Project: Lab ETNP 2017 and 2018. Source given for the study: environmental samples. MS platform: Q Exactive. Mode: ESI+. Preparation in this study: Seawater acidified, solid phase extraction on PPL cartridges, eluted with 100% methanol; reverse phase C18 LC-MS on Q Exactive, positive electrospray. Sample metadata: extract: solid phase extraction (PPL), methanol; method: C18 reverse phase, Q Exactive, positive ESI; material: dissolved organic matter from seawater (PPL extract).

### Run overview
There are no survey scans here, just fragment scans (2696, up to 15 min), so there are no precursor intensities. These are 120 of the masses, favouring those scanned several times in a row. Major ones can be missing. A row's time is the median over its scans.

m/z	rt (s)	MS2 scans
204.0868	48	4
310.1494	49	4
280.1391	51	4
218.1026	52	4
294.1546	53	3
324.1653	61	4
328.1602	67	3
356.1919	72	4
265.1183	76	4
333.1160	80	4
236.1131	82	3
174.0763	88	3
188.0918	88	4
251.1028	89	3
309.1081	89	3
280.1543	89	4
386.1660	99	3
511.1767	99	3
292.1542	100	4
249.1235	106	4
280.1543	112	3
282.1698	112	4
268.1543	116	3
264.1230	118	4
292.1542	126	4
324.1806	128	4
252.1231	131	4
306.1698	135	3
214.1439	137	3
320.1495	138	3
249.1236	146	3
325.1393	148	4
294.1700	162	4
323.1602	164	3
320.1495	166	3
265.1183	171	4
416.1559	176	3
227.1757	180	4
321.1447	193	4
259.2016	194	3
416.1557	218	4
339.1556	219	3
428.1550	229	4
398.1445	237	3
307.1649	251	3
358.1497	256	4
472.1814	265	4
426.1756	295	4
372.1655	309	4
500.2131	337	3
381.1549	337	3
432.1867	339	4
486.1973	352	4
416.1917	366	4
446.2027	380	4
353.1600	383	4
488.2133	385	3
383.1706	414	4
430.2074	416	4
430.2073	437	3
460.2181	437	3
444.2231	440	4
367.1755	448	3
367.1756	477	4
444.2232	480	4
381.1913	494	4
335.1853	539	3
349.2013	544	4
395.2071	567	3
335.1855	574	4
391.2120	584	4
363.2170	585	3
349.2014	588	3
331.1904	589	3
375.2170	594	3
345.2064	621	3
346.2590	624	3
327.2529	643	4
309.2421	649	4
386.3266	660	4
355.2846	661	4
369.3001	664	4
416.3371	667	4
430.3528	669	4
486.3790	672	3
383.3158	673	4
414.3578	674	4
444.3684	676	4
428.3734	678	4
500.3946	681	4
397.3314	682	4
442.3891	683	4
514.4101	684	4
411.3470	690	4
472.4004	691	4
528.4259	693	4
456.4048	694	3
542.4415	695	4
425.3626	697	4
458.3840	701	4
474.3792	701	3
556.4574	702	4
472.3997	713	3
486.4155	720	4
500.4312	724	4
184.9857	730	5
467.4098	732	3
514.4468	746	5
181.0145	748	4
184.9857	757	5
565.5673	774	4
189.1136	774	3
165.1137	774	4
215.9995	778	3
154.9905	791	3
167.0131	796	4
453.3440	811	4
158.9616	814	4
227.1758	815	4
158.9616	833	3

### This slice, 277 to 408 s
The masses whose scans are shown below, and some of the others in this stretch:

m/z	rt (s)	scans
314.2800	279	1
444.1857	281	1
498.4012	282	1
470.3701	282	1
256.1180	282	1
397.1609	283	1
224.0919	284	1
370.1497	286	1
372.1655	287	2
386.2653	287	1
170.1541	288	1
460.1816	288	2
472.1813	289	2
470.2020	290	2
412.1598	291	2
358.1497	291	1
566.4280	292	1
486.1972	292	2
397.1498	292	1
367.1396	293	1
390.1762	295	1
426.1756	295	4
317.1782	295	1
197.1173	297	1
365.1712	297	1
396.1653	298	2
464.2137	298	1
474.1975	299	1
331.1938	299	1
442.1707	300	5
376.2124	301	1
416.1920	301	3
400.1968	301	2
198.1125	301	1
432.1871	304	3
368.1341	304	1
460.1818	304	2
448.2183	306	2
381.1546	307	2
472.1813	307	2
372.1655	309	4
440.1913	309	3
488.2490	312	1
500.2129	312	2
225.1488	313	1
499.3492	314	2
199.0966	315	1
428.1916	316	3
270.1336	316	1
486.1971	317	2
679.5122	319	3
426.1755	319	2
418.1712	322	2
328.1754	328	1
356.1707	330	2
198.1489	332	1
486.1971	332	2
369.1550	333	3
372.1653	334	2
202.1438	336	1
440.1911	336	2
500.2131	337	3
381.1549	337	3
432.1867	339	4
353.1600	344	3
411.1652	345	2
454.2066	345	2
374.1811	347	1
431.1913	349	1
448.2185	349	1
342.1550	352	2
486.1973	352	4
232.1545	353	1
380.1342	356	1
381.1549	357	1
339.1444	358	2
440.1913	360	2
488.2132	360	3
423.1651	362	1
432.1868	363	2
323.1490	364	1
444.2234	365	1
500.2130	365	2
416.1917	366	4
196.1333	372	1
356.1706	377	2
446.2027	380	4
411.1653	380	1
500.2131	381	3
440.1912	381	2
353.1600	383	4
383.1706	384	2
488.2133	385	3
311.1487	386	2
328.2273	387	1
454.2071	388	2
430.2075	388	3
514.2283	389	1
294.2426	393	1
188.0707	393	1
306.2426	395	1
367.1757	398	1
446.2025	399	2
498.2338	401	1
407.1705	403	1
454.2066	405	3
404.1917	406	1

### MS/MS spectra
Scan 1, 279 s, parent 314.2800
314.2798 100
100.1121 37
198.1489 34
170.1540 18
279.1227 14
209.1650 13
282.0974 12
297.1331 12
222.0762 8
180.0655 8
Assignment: C17H36N3O2+; most likely C17H35N3O2 as [M+H]+. No structure assigned.

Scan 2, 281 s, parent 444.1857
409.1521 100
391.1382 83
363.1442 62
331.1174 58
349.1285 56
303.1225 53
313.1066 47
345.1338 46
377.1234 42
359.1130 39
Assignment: C20H30NO10+; most likely C20H26O10 as [M+NH4]+. No structure assigned. (p = 0.96).
Peak formulas, by exact mass:
  m/z 303.1225 C17H19O5+
  m/z 313.1066 C18H17O5+
  m/z 331.1174 C18H19O6+
  m/z 345.1338 C19H21O6+
  m/z 349.1285 C18H21O7+
  m/z 359.1130 C19H19O7+
  m/z 363.1442 C19H23O7+
  m/z 377.1234 C19H21O8+
  m/z 391.1382 C20H23O8+ loss of 2 H2O + NH3

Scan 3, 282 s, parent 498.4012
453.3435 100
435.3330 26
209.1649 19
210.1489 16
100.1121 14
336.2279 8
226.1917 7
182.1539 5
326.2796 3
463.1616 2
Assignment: Mass differences fit C2H7N to 453.3435. Low-mass fragments fit 100.1121 C6H14N+.

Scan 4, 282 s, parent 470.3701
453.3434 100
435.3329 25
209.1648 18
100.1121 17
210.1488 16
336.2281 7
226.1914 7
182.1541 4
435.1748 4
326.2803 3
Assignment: Tentatively O=C1CCCCC(=O)NCCCCCCNC(=O)CCCCC(=O)NCCCCCCN1 (C24H44N4O4, [M+NH4]+). (p = 0.65).
Structure candidates for C24H44N4O4 [M+NH4]+, most likely first:
  O=C1CCCCC(=O)NCCCCCCNC(=O)CCCCC(=O)NCCCCCCN1, p=0.65
  none of these, p=0.35
Peak formulas, by exact mass:
  m/z 100.1121 C6H14N+
  m/z 182.1541 C11H20NO+
  m/z 209.1648 C12H21N2O+
  m/z 210.1488 C12H20NO2+
  m/z 226.1914 C12H24N3O+
  m/z 435.3329 C24H43N4O3+ loss of H2O + NH3
  m/z 453.3434 C24H45N4O4+ loss of NH3

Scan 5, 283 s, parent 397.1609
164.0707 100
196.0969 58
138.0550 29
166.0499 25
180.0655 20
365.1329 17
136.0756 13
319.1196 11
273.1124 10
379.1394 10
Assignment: Reads as calcium adduct ion (CaC12H29N4O8+). (p = 0.61)

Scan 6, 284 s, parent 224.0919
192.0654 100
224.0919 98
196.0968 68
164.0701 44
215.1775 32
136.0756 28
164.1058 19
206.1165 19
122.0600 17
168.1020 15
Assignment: The ion is C11H14NO4+. (p = 1.00).
Peak formulas, by exact mass:
  m/z 122.0600 C7H8NO+ loss of C4H6O3
  m/z 136.0756 C8H10NO+ loss of C3H4O3
  m/z 164.0701 C9H10NO2+ loss of C2H4O2
  m/z 168.1020 C9H14NO2+ loss of C2O2
  m/z 192.0654 C10H10NO3+ loss of CH4O
  m/z 196.0968 C10H14NO3+ loss of CO
  m/z 224.0919 precursor

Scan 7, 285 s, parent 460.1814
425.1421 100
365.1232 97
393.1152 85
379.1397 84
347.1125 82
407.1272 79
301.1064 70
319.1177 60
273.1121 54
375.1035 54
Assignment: C20H30NO11+; most likely C20H26O11 as [M+NH4]+. No structure assigned. (p = 0.95).
Peak formulas, by exact mass:
  m/z 301.1064 C17H17O5+
  m/z 319.1177 C17H19O6+
  m/z 347.1125 C18H19O7+
  m/z 365.1232 C18H21O8+
  m/z 379.1397 C19H23O8+

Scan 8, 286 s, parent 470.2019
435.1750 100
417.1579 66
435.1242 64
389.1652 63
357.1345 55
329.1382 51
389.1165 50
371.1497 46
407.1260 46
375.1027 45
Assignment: C22H32NO10+; most likely C22H28O10 as [M+NH4]+. No structure assigned.

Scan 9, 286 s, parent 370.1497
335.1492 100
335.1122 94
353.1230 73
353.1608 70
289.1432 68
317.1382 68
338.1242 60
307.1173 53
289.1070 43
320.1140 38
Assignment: Best ion formula, uncertain: C17H24NO8+. (p = 0.89).
Peak formulas, by exact mass:
  m/z 289.1070 C16H17O5+
  m/z 307.1173 C16H19O6+ loss of CH5NO2
  m/z 320.1140 C16H18NO6+
  m/z 335.1122 C17H19O7+ loss of H2O + NH3
  m/z 338.1242 C16H20NO7+ loss of CH4O
  m/z 353.1230 C17H21O8+ loss of NH3

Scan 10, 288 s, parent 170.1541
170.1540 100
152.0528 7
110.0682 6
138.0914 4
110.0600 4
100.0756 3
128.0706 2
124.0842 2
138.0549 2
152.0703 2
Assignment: Best ion formula, uncertain: C10H20NO+. May be an in-source fragment.

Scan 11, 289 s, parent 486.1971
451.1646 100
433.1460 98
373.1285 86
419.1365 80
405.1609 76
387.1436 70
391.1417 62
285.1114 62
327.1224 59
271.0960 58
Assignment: The ion is C22H32NO11+. A better scan would help confirm this.

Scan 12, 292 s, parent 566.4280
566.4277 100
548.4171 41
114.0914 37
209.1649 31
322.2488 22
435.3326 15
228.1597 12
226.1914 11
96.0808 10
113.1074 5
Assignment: Tentatively O=C1CCCCCNC(=O)CCCCCNC(=O)CCCCCNC(=O)CCCCCNC(=O)CCCCCN1 (C30H55N5O5, [M+H]+). (p = 0.58).
Structure candidates for C30H55N5O5 [M+H]+, most likely first:
  O=C1CCCCCNC(=O)CCCCCNC(=O)CCCCCNC(=O)CCCCCNC(=O)CCCCCN1, p=0.58
  none of these, p=0.42
Peak formulas, by exact mass:
  m/z 96.0808 C6H10N+
  m/z 113.1074 C6H13N2+
  m/z 114.0914 C6H12NO+
  m/z 209.1649 C12H21N2O+
  m/z 226.1914 C12H24N3O+
  m/z 228.1597 C12H22NO3+
  m/z 322.2488 C18H32N3O2+
  m/z 435.3326 C24H43N4O3+ loss of C6H13NO2
  m/z 548.4171 C30H54N5O4+ loss of H2O
  m/z 566.4277 precursor

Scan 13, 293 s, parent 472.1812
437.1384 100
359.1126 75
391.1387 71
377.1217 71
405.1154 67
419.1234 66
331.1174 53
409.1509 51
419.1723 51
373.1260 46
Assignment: The ion is C21H30NO11+. (p = 1.00).
Peak formulas, by exact mass:
  m/z 331.1174 C18H19O6+
  m/z 359.1126 C19H19O7+
  m/z 377.1217 C19H21O8+
  m/z 391.1387 C20H23O8+
  m/z 409.1509 C20H25O9+ loss of CH5NO2

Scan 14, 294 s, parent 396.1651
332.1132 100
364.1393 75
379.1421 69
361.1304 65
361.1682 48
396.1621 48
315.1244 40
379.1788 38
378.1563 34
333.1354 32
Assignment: The ion is C19H26NO8+. A better scan would help confirm this.

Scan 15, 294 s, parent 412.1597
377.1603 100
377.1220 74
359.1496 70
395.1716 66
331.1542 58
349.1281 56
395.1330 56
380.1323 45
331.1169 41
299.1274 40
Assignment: The ion is C17H27NNaO9+. Another ion of the same compound would help confirm this.

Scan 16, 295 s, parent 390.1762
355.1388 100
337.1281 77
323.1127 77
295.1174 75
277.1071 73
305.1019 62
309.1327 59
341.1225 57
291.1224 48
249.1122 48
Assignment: C17H28NO9+; most likely C17H24O9 as [M+NH4]+. No structure assigned. (p = 0.97).
Peak formulas, by exact mass:
  m/z 249.1122 C14H17O4+
  m/z 277.1071 C15H17O5+
  m/z 291.1224 C16H19O5+
  m/z 295.1174 C15H19O6+
  m/z 305.1019 C16H17O6+
  m/z 309.1327 C16H21O6+
  m/z 323.1127 C16H19O7+
  m/z 337.1281 C17H21O7+ loss of 2 H2O + NH3
  m/z 341.1225 C16H21O8+
  m/z 355.1388 C17H23O8+ loss of H2O + NH3

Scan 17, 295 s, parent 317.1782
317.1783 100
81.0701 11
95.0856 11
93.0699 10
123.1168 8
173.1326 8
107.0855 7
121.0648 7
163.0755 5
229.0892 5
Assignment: Tentative formulas, best first: C16H29O4S+ 0.50. Low-mass fragments fit 173.1326 C13H17+, 123.1168 C9H15+, 107.0855 C8H11+, 95.0856 C7H11+, 93.0699 C7H9+, 81.0701 C6H9+.

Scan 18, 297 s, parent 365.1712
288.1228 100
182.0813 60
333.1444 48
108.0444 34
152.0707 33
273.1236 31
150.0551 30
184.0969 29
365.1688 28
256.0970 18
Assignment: Best ion formula, uncertain: C18H25N2O6+. This spectrum alone may not be enough to confirm it. (p = 0.61).
Peak formulas, by exact mass:
  m/z 108.0444 C6H6NO+
  m/z 150.0551 C8H8NO2+
  m/z 152.0707 C8H10NO2+
  m/z 182.0813 C9H12NO3+ loss of C9H13NO3
  m/z 184.0969 C9H14NO3+ loss of C9H11NO3
  m/z 256.0970 C15H14NO3+
  m/z 273.1236 C15H17N2O3+ loss of C3H8O3
  m/z 288.1228 C16H18NO4+ loss of C2H7NO2
  m/z 333.1444 C17H21N2O5+ loss of CH4O
  m/z 365.1688 precursor

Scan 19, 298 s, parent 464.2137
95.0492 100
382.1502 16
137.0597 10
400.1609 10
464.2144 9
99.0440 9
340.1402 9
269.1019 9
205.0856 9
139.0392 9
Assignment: Tentative formulas, best first: C20H34NO11+ 0.76. Assuming C20H34NO11+: assigned ions: 400.1609 C18H26NO9+, 382.1502 C18H24NO8+, 269.1019 C13H17O6+, 205.0856 C12H13O3+, 139.0392 C7H7O3+, 137.0597 C8H9O2+, 99.0440 C5H7O2+, 95.0492 C6H7O+.

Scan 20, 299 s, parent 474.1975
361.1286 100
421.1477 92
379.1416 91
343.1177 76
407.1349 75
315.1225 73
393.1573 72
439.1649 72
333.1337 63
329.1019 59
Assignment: C21H32NO11+; most likely C21H28O11 as [M+NH4]+. No structure assigned. (p = 0.87).
Peak formulas, by exact mass:
  m/z 315.1225 C18H19O5+
  m/z 329.1019 C18H17O6+
  m/z 333.1337 C18H21O6+
  m/z 343.1177 C19H19O6+
  m/z 361.1286 C19H21O7+
  m/z 407.1349 C20H23O9+
  m/z 421.1477 C21H25O9+ loss of 2 H2O + NH3

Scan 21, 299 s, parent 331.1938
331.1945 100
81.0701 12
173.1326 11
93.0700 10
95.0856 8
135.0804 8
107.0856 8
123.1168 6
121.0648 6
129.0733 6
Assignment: Tentative formulas, best first: C17H31O4S+ 0.64. The first would be C17H30O4S as [M+H]+. Assuming C17H31O4S+: fragment formulas: 173.1326 C13H17+, 135.0804 C9H11O+, 129.0733 C7H13S+, 123.1168 C9H15+, 121.0648 C8H9O+, 107.0856 C8H11+, 95.0856 C7H11+, 93.0700 C7H9+, 81.0701 C6H9+.

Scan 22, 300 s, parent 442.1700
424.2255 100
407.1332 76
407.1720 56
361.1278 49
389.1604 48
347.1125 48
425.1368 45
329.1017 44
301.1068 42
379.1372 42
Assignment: C20H28NO10+; most likely C20H24O10 as [M+NH4]+. No structure assigned. (p = 0.95).
Peak formulas, by exact mass:
  m/z 301.1068 C17H17O5+
  m/z 329.1017 C18H17O6+
  m/z 347.1125 C18H19O7+
  m/z 361.1278 C19H21O7+
  m/z 379.1372 C19H23O8+ loss of CH5NO2
  m/z 407.1332 C20H23O9+ loss of H2O + NH3

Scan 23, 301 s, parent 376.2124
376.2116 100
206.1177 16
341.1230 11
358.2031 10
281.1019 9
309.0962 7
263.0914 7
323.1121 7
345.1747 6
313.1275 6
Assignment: The ion is C21H30NO5+. A better scan would help confirm this. (p = 0.97).
Peak formulas, by exact mass:
  m/z 206.1177 C12H16NO2+ loss of C9H14O3
  m/z 263.0914 C14H15O5+ loss of C7H15N
  m/z 376.2116 precursor

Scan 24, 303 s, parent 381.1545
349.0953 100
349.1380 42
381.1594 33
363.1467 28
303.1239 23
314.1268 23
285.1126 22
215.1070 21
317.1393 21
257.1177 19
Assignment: C19H25O8+; most likely C19H24O8 as [M+H]+. No structure assigned. (p = 0.93).
Peak formulas, by exact mass:
  m/z 215.1070 C14H15O2+ loss of C5H10O6
  m/z 257.1177 C16H17O3+ loss of C3H8O5
  m/z 285.1126 C17H17O4+
  m/z 303.1239 C17H19O5+ loss of C2H6O3
  m/z 317.1393 C18H21O5+ loss of CH2O2 + H2O

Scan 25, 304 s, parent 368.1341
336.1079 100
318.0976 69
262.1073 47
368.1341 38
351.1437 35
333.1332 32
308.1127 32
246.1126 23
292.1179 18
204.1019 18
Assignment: C17H22NO8+; most likely C17H21NO8 as [M+H]+. No structure assigned. (p = 0.86).
Peak formulas, by exact mass:
  m/z 204.1019 C12H14NO2+ loss of C5H8O6
  m/z 246.1126 C14H16NO3+ loss of C3H6O5
  m/z 262.1073 C14H16NO4+ loss of C3H6O4
  m/z 292.1179 C15H18NO5+ loss of C2H4O3
  m/z 308.1127 C15H18NO6+ loss of C2H4O2
  m/z 318.0976 C16H16NO6+
  m/z 336.1079 C16H18NO7+ loss of CH4O
  m/z 368.1341 precursor

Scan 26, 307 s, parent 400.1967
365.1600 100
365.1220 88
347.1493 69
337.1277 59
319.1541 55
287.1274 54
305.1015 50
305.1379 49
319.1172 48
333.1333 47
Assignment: Mass differences fit H2O + NH3 to 365.1600.

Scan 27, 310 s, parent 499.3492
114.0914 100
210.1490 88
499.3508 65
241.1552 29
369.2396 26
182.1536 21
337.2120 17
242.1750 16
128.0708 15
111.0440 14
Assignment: C25H47N4O6+; most likely C25H46N4O6 as [M+H]+. No structure assigned. (p = 0.91).
Peak formulas, by exact mass:
  m/z 111.0440 C6H7O2+
  m/z 114.0914 C6H12NO+
  m/z 128.0708 C6H10NO2+
  m/z 182.1536 C11H20NO+
  m/z 210.1490 C12H20NO2+
  m/z 241.1552 C12H21N2O3+
  m/z 242.1750 C13H24NO3+
  m/z 337.2120 C18H29N2O4+ loss of C7H18N2O2
  m/z 369.2396 C19H33N2O5+ loss of C6H14N2O
  m/z 499.3508 precursor

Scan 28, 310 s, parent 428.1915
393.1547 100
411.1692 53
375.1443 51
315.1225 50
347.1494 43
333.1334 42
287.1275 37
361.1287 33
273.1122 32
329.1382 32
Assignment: C20H30NO9+; most likely C20H26O9 as [M+NH4]+. No structure assigned. (p = 0.97).
Peak formulas, by exact mass:
  m/z 287.1275 C17H19O4+
  m/z 315.1225 C18H19O5+
  m/z 329.1382 C19H21O5+
  m/z 333.1334 C18H21O6+
  m/z 347.1494 C19H23O6+
  m/z 361.1287 C19H21O7+
  m/z 375.1443 C20H23O7+ loss of 2 H2O + NH3
  m/z 393.1547 C20H25O8+ loss of H2O + NH3

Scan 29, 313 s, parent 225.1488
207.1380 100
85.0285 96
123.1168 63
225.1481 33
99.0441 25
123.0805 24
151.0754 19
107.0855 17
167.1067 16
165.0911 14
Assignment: The ion is C13H21O3+. (p = 1.00).
Peak formulas, by exact mass:
  m/z 85.0285 C4H5O2+ loss of C9H16O
  m/z 99.0441 C5H7O2+ loss of C8H14O
  m/z 107.0855 C8H11+ loss of C5H10O3
  m/z 123.0805 C8H11O+ loss of C5H10O2
  m/z 123.1168 C9H15+ loss of C4H6O3
  m/z 151.0754 C9H11O2+ loss of C4H10O
  m/z 165.0911 C10H13O2+ loss of C3H8O
  m/z 167.1067 C10H15O2+ loss of C3H6O
  m/z 207.1380 C13H19O2+ loss of H2O
  m/z 225.1481 precursor

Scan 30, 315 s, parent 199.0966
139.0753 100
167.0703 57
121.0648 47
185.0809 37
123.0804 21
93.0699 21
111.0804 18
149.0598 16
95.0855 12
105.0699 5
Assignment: C10H15O4+; most likely C10H14O4 as [M+H]+. No structure assigned. (p = 0.88).
Peak formulas, by exact mass:
  m/z 93.0699 C7H9+ loss of C3H6O4
  m/z 95.0855 C7H11+ loss of C3H4O4
  m/z 105.0699 C8H9+ loss of C2H6O4
  m/z 111.0804 C7H11O+ loss of C3H4O3
  m/z 121.0648 C8H9O+ loss of C2H6O3
  m/z 123.0804 C8H11O+ loss of C2H4O3
  m/z 139.0753 C8H11O2+ loss of C2H4O2
  m/z 149.0598 C9H9O2+
  m/z 167.0703 C9H11O3+ loss of CH4O
  m/z 185.0809 C9H13O4+ loss of CH2

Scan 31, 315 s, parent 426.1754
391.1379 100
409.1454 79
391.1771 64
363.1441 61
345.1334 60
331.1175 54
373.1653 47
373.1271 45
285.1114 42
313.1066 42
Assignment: The ion is C20H28NO9+. (p = 1.00).
Peak formulas, by exact mass:
  m/z 285.1114 C17H17O4+
  m/z 313.1066 C18H17O5+
  m/z 331.1175 C18H19O6+
  m/z 345.1334 C19H21O6+
  m/z 363.1441 C19H23O7+ loss of CH5NO2
  m/z 373.1271 C20H21O7+ loss of 2 H2O + NH3
  m/z 391.1379 C20H23O8+ loss of H2O + NH3

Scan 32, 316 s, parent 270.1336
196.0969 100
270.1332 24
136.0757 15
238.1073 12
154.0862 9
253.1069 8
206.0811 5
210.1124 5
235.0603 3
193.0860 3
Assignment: The ion is C13H20NO5+. (p = 1.00).
Peak formulas, by exact mass:
  m/z 136.0757 C8H10NO+ loss of C5H10O4
  m/z 154.0862 C8H12NO2+ loss of C5H8O3
  m/z 196.0969 C10H14NO3+ loss of C3H6O2
  m/z 206.0811 C11H12NO3+
  m/z 210.1124 C11H16NO3+ loss of C2H4O2
  m/z 238.1073 C12H16NO4+ loss of CH4O
  m/z 253.1069 C13H17O5+ loss of NH3
  m/z 270.1332 precursor

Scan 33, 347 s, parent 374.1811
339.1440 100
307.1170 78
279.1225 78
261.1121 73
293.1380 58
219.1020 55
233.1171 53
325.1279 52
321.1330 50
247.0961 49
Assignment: C17H28NO8+; most likely C17H24O8 as [M+NH4]+. No structure assigned. (p = 0.95).
Peak formulas, by exact mass:
  m/z 233.1171 C14H17O3+
  m/z 247.0961 C14H15O4+
  m/z 261.1121 C15H17O4+
  m/z 279.1225 C15H19O5+
  m/z 293.1380 C16H21O5+
  m/z 307.1170 C16H19O6+
  m/z 321.1330 C17H21O6+ loss of 2 H2O + NH3
  m/z 325.1279 C16H21O7+
  m/z 339.1440 C17H23O7+ loss of H2O + NH3

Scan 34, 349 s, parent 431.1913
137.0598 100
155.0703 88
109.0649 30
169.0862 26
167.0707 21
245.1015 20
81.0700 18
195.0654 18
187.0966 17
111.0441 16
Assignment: C20H31O10+; most likely C20H30O10 as [M+H]+. No structure assigned. (p = 0.84).
Peak formulas, by exact mass:
  m/z 81.0700 C6H9+
  m/z 109.0649 C7H9O+
  m/z 111.0441 C6H7O2+
  m/z 137.0598 C8H9O2+
  m/z 155.0703 C8H11O3+
  m/z 167.0707 C9H11O3+
  m/z 169.0862 C9H13O3+
  m/z 187.0966 C9H15O4+
  m/z 195.0654 C10H11O4+
  m/z 245.1015 C11H17O6+ loss of C9H14O4

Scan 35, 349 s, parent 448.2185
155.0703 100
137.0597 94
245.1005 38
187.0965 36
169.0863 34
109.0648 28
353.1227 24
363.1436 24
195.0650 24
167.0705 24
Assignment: Elutes with scan 34, and together they fit one molecule, C20H30O10, as [M+H]+ there and [M+NH4]+ here. The ion is then C20H34NO10+.
Peak formulas, by exact mass:
  m/z 109.0648 C7H9O+
  m/z 137.0597 C8H9O2+
  m/z 155.0703 C8H11O3+
  m/z 167.0705 C9H11O3+
  m/z 169.0863 C9H13O3+
  m/z 187.0965 C9H15O4+
  m/z 195.0650 C10H11O4+
  m/z 353.1227 C17H21O8+
  m/z 363.1436 C19H23O7+

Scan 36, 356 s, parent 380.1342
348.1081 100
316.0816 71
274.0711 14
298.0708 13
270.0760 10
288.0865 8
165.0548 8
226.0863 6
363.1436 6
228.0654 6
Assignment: C18H22NO8+; most likely C18H21NO8 as [M+H]+. No structure assigned. (p = 0.97).
Peak formulas, by exact mass:
  m/z 165.0548 C9H9O3+
  m/z 226.0863 C14H12NO2+ loss of C4H10O6
  m/z 228.0654 C13H10NO3+ loss of C5H12O5
  m/z 270.0760 C15H12NO4+
  m/z 274.0711 C14H12NO5+ loss of C4H10O3
  m/z 288.0865 C15H14NO5+ loss of C3H8O3
  m/z 298.0708 C16H12NO5+
  m/z 316.0816 C16H14NO6+
  m/z 348.1081 C17H18NO7+ loss of CH4O

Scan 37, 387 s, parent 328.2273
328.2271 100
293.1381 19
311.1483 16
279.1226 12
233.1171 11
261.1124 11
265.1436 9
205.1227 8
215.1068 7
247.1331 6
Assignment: Unassigned.

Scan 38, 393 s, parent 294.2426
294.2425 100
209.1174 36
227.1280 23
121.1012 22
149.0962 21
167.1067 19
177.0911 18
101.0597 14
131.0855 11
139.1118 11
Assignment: Best ion formula, uncertain: C18H32NO2+.

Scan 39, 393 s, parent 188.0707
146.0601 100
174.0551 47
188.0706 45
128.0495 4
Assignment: The ion is C11H10NO2+. (p = 1.00).
Peak formulas, by exact mass:
  m/z 146.0601 C9H8NO+ loss of C2H2O
  m/z 174.0551 C10H8NO2+ loss of CH2
  m/z 188.0706 precursor

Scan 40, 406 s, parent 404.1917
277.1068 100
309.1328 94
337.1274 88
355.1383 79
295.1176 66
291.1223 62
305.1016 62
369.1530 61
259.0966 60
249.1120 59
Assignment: C18H30NO9+; most likely C18H26O9 as [M+NH4]+. No structure assigned. (p = 0.97).
Peak formulas, by exact mass:
  m/z 259.0966 C15H15O4+
  m/z 277.1068 C15H17O5+
  m/z 291.1223 C16H19O5+
  m/z 295.1176 C15H19O6+
  m/z 305.1016 C16H17O6+
  m/z 309.1328 C16H21O6+
  m/z 337.1274 C17H21O7+
  m/z 355.1383 C17H23O8+
  m/z 369.1530 C18H25O8+ loss of H2O + NH3

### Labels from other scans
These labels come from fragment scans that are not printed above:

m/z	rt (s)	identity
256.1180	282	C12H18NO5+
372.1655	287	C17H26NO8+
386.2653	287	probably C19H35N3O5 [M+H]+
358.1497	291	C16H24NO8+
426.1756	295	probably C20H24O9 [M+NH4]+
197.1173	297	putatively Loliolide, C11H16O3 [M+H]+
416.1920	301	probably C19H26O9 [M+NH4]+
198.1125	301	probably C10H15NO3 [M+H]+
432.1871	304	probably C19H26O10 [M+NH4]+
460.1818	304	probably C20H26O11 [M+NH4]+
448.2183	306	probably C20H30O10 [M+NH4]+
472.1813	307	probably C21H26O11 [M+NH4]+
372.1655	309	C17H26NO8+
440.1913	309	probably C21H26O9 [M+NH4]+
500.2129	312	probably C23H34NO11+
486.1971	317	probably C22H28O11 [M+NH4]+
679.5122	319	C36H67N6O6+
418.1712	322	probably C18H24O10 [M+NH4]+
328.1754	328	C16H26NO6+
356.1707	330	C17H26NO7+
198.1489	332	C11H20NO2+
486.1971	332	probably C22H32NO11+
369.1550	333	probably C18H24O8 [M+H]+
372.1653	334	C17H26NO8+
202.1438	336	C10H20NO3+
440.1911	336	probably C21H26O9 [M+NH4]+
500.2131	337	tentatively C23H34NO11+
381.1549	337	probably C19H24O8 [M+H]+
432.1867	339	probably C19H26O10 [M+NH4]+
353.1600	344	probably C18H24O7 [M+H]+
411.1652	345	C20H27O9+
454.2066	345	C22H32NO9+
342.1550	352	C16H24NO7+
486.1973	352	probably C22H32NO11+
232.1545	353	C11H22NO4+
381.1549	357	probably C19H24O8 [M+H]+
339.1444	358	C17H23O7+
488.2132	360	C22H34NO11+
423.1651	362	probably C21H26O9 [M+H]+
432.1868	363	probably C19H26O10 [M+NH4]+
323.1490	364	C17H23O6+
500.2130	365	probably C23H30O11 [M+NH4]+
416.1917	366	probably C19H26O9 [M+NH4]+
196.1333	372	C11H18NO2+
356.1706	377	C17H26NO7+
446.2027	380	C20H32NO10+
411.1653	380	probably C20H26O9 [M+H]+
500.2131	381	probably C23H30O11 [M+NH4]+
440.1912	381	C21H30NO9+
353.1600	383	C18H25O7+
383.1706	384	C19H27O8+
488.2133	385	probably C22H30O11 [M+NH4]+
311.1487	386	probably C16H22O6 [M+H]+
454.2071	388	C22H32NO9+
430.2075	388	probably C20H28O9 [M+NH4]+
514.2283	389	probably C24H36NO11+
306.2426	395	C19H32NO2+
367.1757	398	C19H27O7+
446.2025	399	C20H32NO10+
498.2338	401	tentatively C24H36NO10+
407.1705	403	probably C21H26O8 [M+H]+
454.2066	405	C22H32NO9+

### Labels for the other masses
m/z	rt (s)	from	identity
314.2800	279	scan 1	probably C17H35N3O2 [M+H]+
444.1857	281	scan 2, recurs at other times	probably C20H26O10 [M+NH4]+ (perhaps background, or a peak's tail)
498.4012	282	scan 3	unknown
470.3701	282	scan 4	tentatively O=C1CCCCC(=O)NCCCCCCNC(=O)CCCCC(=O)NCCCCCCN1, C24H44N4O4 [M+NH4]+, usually a lab contaminant
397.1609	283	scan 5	probably a calcium adduct ion
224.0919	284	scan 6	C11H14NO4+
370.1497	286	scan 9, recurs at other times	tentatively C17H24NO8+ (perhaps background, or a peak's tail)
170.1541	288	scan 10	tentatively C10H20NO+
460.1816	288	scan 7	probably C20H26O11 [M+NH4]+
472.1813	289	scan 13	C21H30NO11+
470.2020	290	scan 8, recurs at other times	probably C22H28O10 [M+NH4]+ (perhaps background, or a peak's tail)
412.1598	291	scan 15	probably C17H27NNaO9+
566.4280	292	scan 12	tentatively O=C1CCCCCNC(=O)CCCCCNC(=O)CCCCCNC(=O)CCCCCNC(=O)CCCCCN1, C30H55N5O5 [M+H]+, usually a lab contaminant
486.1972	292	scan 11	probably C22H32NO11+
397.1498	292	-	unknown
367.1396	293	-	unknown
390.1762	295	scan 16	probably C17H24O9 [M+NH4]+
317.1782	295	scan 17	unknown
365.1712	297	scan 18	tentatively C18H25N2O6+
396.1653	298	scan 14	probably C19H26NO8+
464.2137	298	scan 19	unknown
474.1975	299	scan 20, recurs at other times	probably C21H28O11 [M+NH4]+ (perhaps background, or a peak's tail)
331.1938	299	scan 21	unknown
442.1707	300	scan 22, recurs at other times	probably C20H24O10 [M+NH4]+ (perhaps background, or a peak's tail)
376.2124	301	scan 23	probably C21H30NO5+
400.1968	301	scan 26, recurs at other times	unknown (perhaps background, or a peak's tail)
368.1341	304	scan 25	probably C17H21NO8 [M+H]+
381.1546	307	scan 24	probably C19H24O8 [M+H]+
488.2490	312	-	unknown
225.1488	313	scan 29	C13H21O3+
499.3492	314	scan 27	probably C25H46N4O6 [M+H]+
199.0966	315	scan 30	probably C10H14O4 [M+H]+
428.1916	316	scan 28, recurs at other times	probably C20H26O9 [M+NH4]+ (perhaps background, or a peak's tail)
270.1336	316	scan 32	C13H20NO5+
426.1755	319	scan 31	C20H28NO9+
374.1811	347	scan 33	probably C17H24O8 [M+NH4]+
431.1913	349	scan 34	probably C20H30O10 [M+H]+
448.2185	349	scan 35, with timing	probably [M+NH4]+ of the molecule that gives 431.1913 (C20H30O10)
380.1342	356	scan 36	probably C18H21NO8 [M+H]+
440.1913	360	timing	probably [M+NH4]+ of the molecule that gives 423.1651 (C21H26O9)
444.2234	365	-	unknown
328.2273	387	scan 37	unknown
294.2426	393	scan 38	tentatively C18H32NO2+
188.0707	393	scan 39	C11H10NO2+
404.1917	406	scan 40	probably C18H26O9 [M+NH4]+

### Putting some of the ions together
- At 349 s, 2 masses probably come from one molecule, C20H30O10: 431.1913 [M+H]+ and 448.2185 [M+NH4]+.
- At 362 s, 2 masses probably come from one molecule, C21H26O9: 423.1651 [M+H]+ and 440.1913 [M+NH4]+.